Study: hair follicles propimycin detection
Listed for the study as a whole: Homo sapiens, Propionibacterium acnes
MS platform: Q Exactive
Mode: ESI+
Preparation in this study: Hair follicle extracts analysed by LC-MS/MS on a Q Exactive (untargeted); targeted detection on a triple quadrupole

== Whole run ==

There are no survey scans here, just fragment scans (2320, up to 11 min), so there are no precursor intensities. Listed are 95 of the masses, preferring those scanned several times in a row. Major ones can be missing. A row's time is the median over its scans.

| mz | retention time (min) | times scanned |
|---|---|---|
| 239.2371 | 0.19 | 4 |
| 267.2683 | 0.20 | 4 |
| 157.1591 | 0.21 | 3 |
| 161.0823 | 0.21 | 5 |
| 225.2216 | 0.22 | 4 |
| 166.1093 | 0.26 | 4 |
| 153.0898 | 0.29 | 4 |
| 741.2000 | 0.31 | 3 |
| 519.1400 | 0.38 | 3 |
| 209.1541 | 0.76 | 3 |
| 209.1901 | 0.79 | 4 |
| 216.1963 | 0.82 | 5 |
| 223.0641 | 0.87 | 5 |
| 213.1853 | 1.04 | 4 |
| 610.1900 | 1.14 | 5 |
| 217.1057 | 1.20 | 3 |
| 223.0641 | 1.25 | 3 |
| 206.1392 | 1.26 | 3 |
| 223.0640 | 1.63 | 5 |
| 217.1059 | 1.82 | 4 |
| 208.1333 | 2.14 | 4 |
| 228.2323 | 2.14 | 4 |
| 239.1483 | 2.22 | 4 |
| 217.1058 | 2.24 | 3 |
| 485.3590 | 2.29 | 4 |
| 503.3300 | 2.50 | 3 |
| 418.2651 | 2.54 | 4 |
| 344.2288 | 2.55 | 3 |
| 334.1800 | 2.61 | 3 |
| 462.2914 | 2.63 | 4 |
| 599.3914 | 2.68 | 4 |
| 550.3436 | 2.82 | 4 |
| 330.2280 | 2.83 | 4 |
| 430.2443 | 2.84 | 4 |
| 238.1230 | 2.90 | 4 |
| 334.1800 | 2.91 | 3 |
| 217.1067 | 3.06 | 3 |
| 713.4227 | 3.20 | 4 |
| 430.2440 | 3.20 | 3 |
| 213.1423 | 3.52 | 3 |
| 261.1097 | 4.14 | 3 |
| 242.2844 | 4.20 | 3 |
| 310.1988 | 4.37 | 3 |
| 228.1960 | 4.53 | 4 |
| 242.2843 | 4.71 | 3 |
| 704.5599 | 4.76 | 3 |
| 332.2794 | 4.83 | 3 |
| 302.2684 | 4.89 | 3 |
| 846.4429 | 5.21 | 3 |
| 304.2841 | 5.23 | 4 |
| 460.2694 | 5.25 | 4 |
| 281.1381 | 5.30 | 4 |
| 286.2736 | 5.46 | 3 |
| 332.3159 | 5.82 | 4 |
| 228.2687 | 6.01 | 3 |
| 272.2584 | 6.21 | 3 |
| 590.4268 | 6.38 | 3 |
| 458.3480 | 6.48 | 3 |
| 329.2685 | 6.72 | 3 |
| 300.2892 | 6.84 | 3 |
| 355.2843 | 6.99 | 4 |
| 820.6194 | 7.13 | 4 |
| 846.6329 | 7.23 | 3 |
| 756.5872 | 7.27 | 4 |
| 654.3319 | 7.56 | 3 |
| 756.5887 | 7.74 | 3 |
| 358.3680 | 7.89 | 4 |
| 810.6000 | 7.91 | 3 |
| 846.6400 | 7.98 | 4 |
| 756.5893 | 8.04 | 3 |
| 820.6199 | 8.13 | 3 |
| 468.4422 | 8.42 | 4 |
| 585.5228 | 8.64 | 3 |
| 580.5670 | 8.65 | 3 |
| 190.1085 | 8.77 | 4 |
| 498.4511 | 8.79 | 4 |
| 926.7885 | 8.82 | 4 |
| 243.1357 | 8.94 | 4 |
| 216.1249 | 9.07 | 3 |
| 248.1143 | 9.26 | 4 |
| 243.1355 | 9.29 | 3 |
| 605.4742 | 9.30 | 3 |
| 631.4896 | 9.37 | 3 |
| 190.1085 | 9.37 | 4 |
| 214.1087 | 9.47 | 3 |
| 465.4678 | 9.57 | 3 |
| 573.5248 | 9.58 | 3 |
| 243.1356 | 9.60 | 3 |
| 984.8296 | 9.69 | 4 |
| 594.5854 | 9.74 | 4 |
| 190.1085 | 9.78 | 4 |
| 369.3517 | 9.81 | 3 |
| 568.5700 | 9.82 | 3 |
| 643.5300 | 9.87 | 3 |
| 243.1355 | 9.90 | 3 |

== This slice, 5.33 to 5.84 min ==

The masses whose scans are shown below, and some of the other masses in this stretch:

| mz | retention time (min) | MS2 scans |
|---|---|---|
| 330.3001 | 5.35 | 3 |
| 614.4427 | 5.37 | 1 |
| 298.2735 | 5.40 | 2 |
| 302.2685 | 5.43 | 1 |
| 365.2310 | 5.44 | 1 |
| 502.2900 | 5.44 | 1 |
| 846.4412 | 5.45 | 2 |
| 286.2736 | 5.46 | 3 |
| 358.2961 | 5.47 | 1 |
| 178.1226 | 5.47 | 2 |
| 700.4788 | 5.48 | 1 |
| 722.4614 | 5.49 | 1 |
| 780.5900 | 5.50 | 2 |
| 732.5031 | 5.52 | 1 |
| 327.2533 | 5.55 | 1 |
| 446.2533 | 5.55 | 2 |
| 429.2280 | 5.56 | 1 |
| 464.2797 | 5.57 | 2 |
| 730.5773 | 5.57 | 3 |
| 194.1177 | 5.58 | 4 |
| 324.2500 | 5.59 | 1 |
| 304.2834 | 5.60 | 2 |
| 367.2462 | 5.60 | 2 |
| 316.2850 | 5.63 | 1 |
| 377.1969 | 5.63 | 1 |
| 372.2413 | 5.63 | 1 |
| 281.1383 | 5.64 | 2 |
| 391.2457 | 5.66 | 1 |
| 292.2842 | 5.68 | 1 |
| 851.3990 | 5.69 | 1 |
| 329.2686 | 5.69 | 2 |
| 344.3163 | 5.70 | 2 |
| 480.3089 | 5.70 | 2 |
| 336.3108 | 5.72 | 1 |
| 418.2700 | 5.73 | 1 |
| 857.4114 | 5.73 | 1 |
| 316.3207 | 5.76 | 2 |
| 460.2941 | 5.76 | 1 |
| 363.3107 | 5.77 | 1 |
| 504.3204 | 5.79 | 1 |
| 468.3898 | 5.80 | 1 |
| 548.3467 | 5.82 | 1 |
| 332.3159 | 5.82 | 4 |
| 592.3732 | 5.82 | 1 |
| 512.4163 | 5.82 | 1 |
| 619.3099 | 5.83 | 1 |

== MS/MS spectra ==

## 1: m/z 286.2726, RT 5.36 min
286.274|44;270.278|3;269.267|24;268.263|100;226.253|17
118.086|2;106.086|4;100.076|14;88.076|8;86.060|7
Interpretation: The ion is C17H36NO2+.
Assigned peaks: 86.060 C4H8NO+ | 88.076 C4H10NO+ | 100.076 C5H10NO+ | 226.253 C15H32N+ | 268.263 C17H34NO+ | 286.274 C17H36NO2+ (precursor)

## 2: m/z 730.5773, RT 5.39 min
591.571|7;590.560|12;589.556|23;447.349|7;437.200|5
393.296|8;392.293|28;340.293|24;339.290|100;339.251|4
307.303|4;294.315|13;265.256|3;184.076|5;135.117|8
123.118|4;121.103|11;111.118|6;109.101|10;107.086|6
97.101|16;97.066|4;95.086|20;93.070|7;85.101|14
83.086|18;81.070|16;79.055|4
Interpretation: The ion is C41H81NO7P+. Class: Glycerophospholipids.
Assigned peaks: 81.070 C6H9+ | 83.086 C6H11+ | 85.101 C6H13+ | 93.070 C7H9+ | 95.086 C7H11+ | 97.066 C6H9O+ | 97.101 C7H13+ | 107.086 C8H11+ | 109.101 C8H13+ | 135.117 C10H15+ | 184.076 C12H10NO+ | 294.315 C20H40N+ | 339.290 C21H39O3+ | 589.556 C39H73O3+ | 591.571 C39H75O3+

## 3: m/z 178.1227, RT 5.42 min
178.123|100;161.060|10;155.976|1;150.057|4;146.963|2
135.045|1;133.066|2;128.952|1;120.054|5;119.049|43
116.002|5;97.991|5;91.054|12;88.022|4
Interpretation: The ion is C11H16NO+.
Assigned peaks: 91.054 C7H7+ | 119.049 C8H7O+ | 178.123 C11H16NO+ (precursor)

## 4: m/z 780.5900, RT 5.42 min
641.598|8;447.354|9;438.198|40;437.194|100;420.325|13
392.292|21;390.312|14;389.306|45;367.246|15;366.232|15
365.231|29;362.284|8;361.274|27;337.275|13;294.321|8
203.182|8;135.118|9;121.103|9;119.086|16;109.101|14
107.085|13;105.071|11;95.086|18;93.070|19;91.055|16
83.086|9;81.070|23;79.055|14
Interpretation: The ion is C45H83NO7P+. Class: Glycerophospholipids.
Assigned peaks: 79.055 C6H7+ | 81.070 C6H9+ | 83.086 C6H11+ | 91.055 C7H7+ | 93.070 C7H9+ | 95.086 C7H11+ | 107.085 C8H11+ | 109.101 C8H13+ | 119.086 C9H11+ | 337.275 C21H37O3+ | 361.274 C23H37O3+ | 366.232 C21H35O3P+• | 389.306 C25H41O3+ | 392.292 C20H43NO4P+

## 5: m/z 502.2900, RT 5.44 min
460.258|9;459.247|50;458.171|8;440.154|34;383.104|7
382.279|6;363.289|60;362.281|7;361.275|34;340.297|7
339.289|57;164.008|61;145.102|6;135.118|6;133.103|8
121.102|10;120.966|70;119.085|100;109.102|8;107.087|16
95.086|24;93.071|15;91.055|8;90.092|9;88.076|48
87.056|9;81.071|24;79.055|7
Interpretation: Probably LPE 18:1, C23H46NO7P, as [M+Na]+.
Assigned peaks: 79.055 C6H7+ | 81.071 C6H9+ | 88.076 C4H10NO+ | 90.092 C4H12NO+ | 91.055 C7H7+ | 93.071 C7H9+ | 95.086 C7H11+ | 109.102 C8H13+ | 119.085 C9H11+ | 121.102 C9H13+ | 145.102 C11H13+ | 164.008 C2H8NNaO4P+ | 459.247 C21H41NaO7P+

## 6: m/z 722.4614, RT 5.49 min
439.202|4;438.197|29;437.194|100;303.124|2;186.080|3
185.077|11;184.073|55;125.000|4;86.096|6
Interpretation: Probably PC 28:2;O3, C36H68NO11P, as [M+H]+.
Assigned peaks: 86.096 C5H12N+ | 184.073 C5H15NO4P+ | 437.194 C19H34O9P+

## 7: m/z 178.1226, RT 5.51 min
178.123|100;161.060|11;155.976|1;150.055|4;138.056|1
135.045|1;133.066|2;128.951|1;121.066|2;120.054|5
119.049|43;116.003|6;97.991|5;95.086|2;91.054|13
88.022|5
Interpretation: The ion is C11H16NO+.
Assigned peaks: 91.054 C7H7+ | 119.049 C8H7O+ | 178.123 C11H16NO+ (precursor)

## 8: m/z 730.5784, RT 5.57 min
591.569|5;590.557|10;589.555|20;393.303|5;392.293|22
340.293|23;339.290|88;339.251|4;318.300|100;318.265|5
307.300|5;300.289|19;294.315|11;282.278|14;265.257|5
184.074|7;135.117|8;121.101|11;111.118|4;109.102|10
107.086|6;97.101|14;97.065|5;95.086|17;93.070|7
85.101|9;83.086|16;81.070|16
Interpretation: The ion is C41H81NO7P+. Class: Glycerophospholipids.
Assigned peaks: 81.070 C6H9+ | 83.086 C6H11+ | 85.101 C6H13+ | 93.070 C7H9+ | 95.086 C7H11+ | 97.065 C6H9O+ | 97.101 C7H13+ | 107.086 C8H11+ | 121.101 C9H13+ | 135.117 C10H15+ | 184.074 C5H15NO4P+ | 282.278 C18H36NO+ | 294.315 C20H40N+ | 300.289 C18H38NO2+ | 307.300 C21H39O+ | 318.265 C17H36NO4+ | 318.300 C18H40NO3+ | 339.251 C20H35O4+ | 339.290 C21H39O3+ | 589.555 C39H73O3+ | 591.569 C39H75O3+

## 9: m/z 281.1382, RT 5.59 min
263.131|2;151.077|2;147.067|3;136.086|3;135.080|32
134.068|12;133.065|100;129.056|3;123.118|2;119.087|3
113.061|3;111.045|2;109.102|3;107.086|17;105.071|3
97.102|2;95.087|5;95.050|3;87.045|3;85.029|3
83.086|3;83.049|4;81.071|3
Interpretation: The ion is C15H21O5+.
Assigned peaks: 95.087 C7H11+ | 107.086 C8H11+ | 133.065 C9H9O+ | 135.080 C9H11O+

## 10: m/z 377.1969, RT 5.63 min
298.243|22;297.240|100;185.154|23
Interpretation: Best ion formula, uncertain: C16H34NaO6S+.
Assigned peaks: 185.154 C11H21O2+ | 297.240 C16H34NaO3+
Ranked candidates for C16H34O6S [M+Na]+: 2-(2-dodecoxyethoxy)ethyl hydrogen sulfate, CCCCCCCCCCCCOCCOCCOS(=O)(=O)O 0.41 | none of these 0.59

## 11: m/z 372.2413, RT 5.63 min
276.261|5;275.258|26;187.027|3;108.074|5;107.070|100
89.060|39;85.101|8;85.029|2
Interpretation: [M+NH4]+ of C16H34O6S; probably 2-(2-dodecoxyethoxy)ethyl hydrogen sulfate, CCCCCCCCCCCCOCCOCCOS(=O)(=O)O or a near isomer.
Assigned peaks: 85.101 C6H13+ | 89.060 C4H9O2+ | 107.070 C4H11O3+ | 275.258 C16H35O3+

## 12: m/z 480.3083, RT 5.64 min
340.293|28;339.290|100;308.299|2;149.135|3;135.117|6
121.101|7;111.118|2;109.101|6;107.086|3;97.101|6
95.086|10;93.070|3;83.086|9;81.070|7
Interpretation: Lipid: LPE 18:1 (C23H46NO7P, [M+H]+).
Assigned peaks: 81.070 C6H9+ | 83.086 C6H11+ | 95.086 C7H11+ | 97.101 C7H13+ | 109.101 C8H13+ | 121.101 C9H13+ | 135.117 C10H15+ | 339.290 C21H39O3+

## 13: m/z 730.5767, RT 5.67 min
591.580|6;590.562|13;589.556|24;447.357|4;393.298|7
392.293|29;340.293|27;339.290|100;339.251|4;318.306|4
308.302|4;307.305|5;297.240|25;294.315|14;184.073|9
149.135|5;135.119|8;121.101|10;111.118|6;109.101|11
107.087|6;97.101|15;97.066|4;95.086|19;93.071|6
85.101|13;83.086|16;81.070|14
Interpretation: The ion is C41H81NO7P+.
Assigned peaks: 81.070 C6H9+ | 83.086 C6H11+ | 85.101 C6H13+ | 93.071 C7H9+ | 95.086 C7H11+ | 97.101 C7H13+ | 109.101 C8H13+ | 121.101 C9H13+ | 184.073 C5H15NO4P+ | 294.315 C20H40N+ | 339.251 C20H35O4+ | 339.290 C21H39O3+ | 589.556 C39H73O3+ | 590.562 C35H77NO3P+

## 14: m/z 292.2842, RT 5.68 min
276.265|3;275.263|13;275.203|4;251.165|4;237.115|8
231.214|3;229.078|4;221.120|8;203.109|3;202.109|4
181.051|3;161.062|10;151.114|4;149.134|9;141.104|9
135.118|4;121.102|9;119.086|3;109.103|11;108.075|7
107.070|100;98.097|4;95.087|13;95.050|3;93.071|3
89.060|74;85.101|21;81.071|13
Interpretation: Small ions: 107.070 C4H11O3+, 89.060 C4H9O2+, 85.101 C6H13+, 81.071 C6H9+. No formula scored well. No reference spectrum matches.

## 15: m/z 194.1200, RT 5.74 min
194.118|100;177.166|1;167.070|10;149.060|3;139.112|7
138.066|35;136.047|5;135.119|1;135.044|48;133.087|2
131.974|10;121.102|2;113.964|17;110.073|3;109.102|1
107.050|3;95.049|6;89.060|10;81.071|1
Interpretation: The ion is C11H16NO2+.

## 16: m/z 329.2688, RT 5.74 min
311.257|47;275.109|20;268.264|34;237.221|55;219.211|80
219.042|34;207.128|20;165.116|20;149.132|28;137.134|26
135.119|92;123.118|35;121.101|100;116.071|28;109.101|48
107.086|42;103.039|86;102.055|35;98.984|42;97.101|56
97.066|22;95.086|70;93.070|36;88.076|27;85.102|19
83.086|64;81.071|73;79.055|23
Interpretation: Ion C19H37O4+, likely [M+H]+ of C19H36O4; structure open.
Assigned peaks: 79.055 C6H7+ | 81.071 C6H9+ | 83.086 C6H11+ | 85.102 C6H13+ | 93.070 C7H9+ | 95.086 C7H11+ | 97.101 C7H13+ | 103.039 C4H7O3+ | 107.086 C8H11+ | 109.101 C8H13+ | 121.101 C9H13+ | 149.132 C11H17+ | 219.211 C16H27+ | 237.221 C16H29O+ | 311.257 C19H35O3+

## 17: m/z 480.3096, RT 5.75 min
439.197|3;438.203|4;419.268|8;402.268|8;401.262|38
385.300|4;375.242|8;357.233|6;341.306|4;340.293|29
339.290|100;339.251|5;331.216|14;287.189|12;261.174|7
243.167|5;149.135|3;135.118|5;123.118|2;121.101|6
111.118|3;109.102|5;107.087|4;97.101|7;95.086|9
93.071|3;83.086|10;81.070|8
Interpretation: Level 3: LPE 18:1 | C23H46NO7P | [M+H]+.
Assigned peaks: 81.070 C6H9+ | 83.086 C6H11+ | 95.086 C7H11+ | 97.101 C7H13+ | 121.101 C9H13+ | 331.216 C20H29NO3+• | 339.251 C20H35O4+ | 339.290 C21H39O3+ | 341.306 C21H41O3+

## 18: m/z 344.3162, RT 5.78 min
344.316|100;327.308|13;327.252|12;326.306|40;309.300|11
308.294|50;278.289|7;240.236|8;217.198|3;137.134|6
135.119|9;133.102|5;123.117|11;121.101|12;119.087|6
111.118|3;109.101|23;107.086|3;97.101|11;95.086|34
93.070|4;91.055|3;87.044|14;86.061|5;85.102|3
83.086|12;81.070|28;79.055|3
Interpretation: Ion C20H42NO3+, likely [M+H]+ of C20H41NO3; structure open.
Assigned peaks: 79.055 C6H7+ | 81.070 C6H9+ | 83.086 C6H11+ | 85.102 C6H13+ | 86.061 C4H8NO+ | 87.044 C4H7O2+ | 91.055 C7H7+ | 93.070 C7H9+ | 95.086 C7H11+ | 97.101 C7H13+ | 107.086 C8H11+ | 109.101 C8H13+ | 111.118 C8H15+ | 119.087 C9H11+ | 121.101 C9H13+ | 123.117 C9H15+ | 133.102 C10H13+ | 308.294 C20H38NO+ | 326.306 C20H40NO2+ | 344.316 C20H42NO3+ (precursor)

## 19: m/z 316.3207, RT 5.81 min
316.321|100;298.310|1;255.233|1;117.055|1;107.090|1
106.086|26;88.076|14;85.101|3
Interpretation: The ion is C19H42NO2+.
Assigned peaks: 85.101 C6H13+ | 298.310 C19H40NO+ | 316.321 C19H42NO2+ (precursor)

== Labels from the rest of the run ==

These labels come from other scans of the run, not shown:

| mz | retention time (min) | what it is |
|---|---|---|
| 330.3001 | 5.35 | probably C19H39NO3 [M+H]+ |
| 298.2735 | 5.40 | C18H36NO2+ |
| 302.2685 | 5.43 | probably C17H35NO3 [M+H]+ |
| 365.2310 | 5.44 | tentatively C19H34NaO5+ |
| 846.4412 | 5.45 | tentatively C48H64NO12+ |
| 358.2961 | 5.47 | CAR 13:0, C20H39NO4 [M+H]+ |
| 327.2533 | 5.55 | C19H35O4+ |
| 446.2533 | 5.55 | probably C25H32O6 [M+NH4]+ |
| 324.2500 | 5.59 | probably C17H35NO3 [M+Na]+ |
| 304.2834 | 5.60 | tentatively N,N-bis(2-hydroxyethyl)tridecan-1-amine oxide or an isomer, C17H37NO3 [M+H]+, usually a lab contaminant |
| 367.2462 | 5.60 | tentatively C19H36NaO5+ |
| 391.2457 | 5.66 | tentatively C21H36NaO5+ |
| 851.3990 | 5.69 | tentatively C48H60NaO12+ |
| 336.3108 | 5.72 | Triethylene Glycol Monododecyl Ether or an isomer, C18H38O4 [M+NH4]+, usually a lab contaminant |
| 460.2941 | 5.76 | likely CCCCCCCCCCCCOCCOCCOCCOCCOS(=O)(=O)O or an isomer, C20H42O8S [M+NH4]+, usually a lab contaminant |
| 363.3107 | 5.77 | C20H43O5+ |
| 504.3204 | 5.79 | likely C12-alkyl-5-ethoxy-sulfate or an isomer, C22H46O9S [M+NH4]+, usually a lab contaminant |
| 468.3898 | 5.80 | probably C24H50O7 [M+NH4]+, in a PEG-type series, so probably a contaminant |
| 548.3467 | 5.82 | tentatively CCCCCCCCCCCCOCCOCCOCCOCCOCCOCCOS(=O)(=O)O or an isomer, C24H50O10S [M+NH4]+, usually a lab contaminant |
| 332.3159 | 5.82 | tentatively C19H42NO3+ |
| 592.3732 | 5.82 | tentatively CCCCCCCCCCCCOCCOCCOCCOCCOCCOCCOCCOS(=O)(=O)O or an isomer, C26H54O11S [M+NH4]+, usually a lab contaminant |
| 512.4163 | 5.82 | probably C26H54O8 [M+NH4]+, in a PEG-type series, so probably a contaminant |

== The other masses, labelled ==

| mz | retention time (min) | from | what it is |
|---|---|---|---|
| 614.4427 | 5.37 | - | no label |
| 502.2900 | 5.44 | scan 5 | likely LPE 18:1, C23H46NO7P [M+Na]+ |
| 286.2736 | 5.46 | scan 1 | C17H36NO2+ |
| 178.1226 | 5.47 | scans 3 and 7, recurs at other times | C11H16NO+ (perhaps background, or a peak's tail) |
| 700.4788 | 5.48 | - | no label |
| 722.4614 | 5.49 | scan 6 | likely PC 28:2;O3, C36H68NO11P [M+H]+ |
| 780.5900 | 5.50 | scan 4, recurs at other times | C45H83NO7P+ (perhaps background, or a peak's tail) |
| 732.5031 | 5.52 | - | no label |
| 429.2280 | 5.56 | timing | probably [M+H]+ of the molecule that gives 446.2533 (C25H32O6) |
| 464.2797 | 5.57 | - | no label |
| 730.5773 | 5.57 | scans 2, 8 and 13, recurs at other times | C41H81NO7P+ (perhaps background, or a peak's tail) |
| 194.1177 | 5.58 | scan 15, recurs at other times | probably C11H16NO2+ (perhaps background, or a peak's tail) |
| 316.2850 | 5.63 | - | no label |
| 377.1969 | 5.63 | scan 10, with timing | probably [M+Na]+ of the molecule that gives 372.2413 (likely 2-(2-dodecoxyethoxy)ethyl hydrogen sulfate or an isomer), usually a lab contaminant |
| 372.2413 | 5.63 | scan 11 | likely 2-(2-dodecoxyethoxy)ethyl hydrogen sulfate or an isomer, C16H34O6S [M+NH4]+, usually a lab contaminant |
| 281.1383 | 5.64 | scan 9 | C15H21O5+ |
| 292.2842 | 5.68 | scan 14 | no label |
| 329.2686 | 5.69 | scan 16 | probably C19H36O4 [M+H]+ |
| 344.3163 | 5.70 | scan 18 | probably C20H41NO3 [M+H]+ |
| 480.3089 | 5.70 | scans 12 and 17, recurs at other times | LPE 18:1, C23H46NO7P [M+H]+ (perhaps background, or a peak's tail) |
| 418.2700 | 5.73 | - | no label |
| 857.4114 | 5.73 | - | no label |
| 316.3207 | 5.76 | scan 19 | C19H42NO2+ |
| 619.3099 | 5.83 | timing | probably [M+2Na-H]+ of the molecule that gives 592.3732 (tentatively CCCCCCCCCCCCOCCOCCOCCOCCOCCOCCOCCOS(=O)(=O)O or an isomer), usually a lab contaminant |

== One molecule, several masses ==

- At 5.55 min, 2 masses probably come from one molecule, C25H32O6: 446.2533 [M+NH4]+ and 429.2280 [M+H]+.
- At 5.63 min, 2 masses probably come from one molecule, likely 2-(2-dodecoxyethoxy)ethyl hydrogen sulfate or an isomer (C16H34O6S), usually a lab contaminant: 372.2413 [M+NH4]+ and 377.1969 [M+Na]+.
- At 5.82 min, 2 masses probably come from one molecule, tentatively CCCCCCCCCCCCOCCOCCOCCOCCOCCOCCOCCOS(=O)(=O)O or an isomer (C26H54O11S), usually a lab contaminant: 592.3732 [M+NH4]+ and 619.3099 [M+2Na-H]+.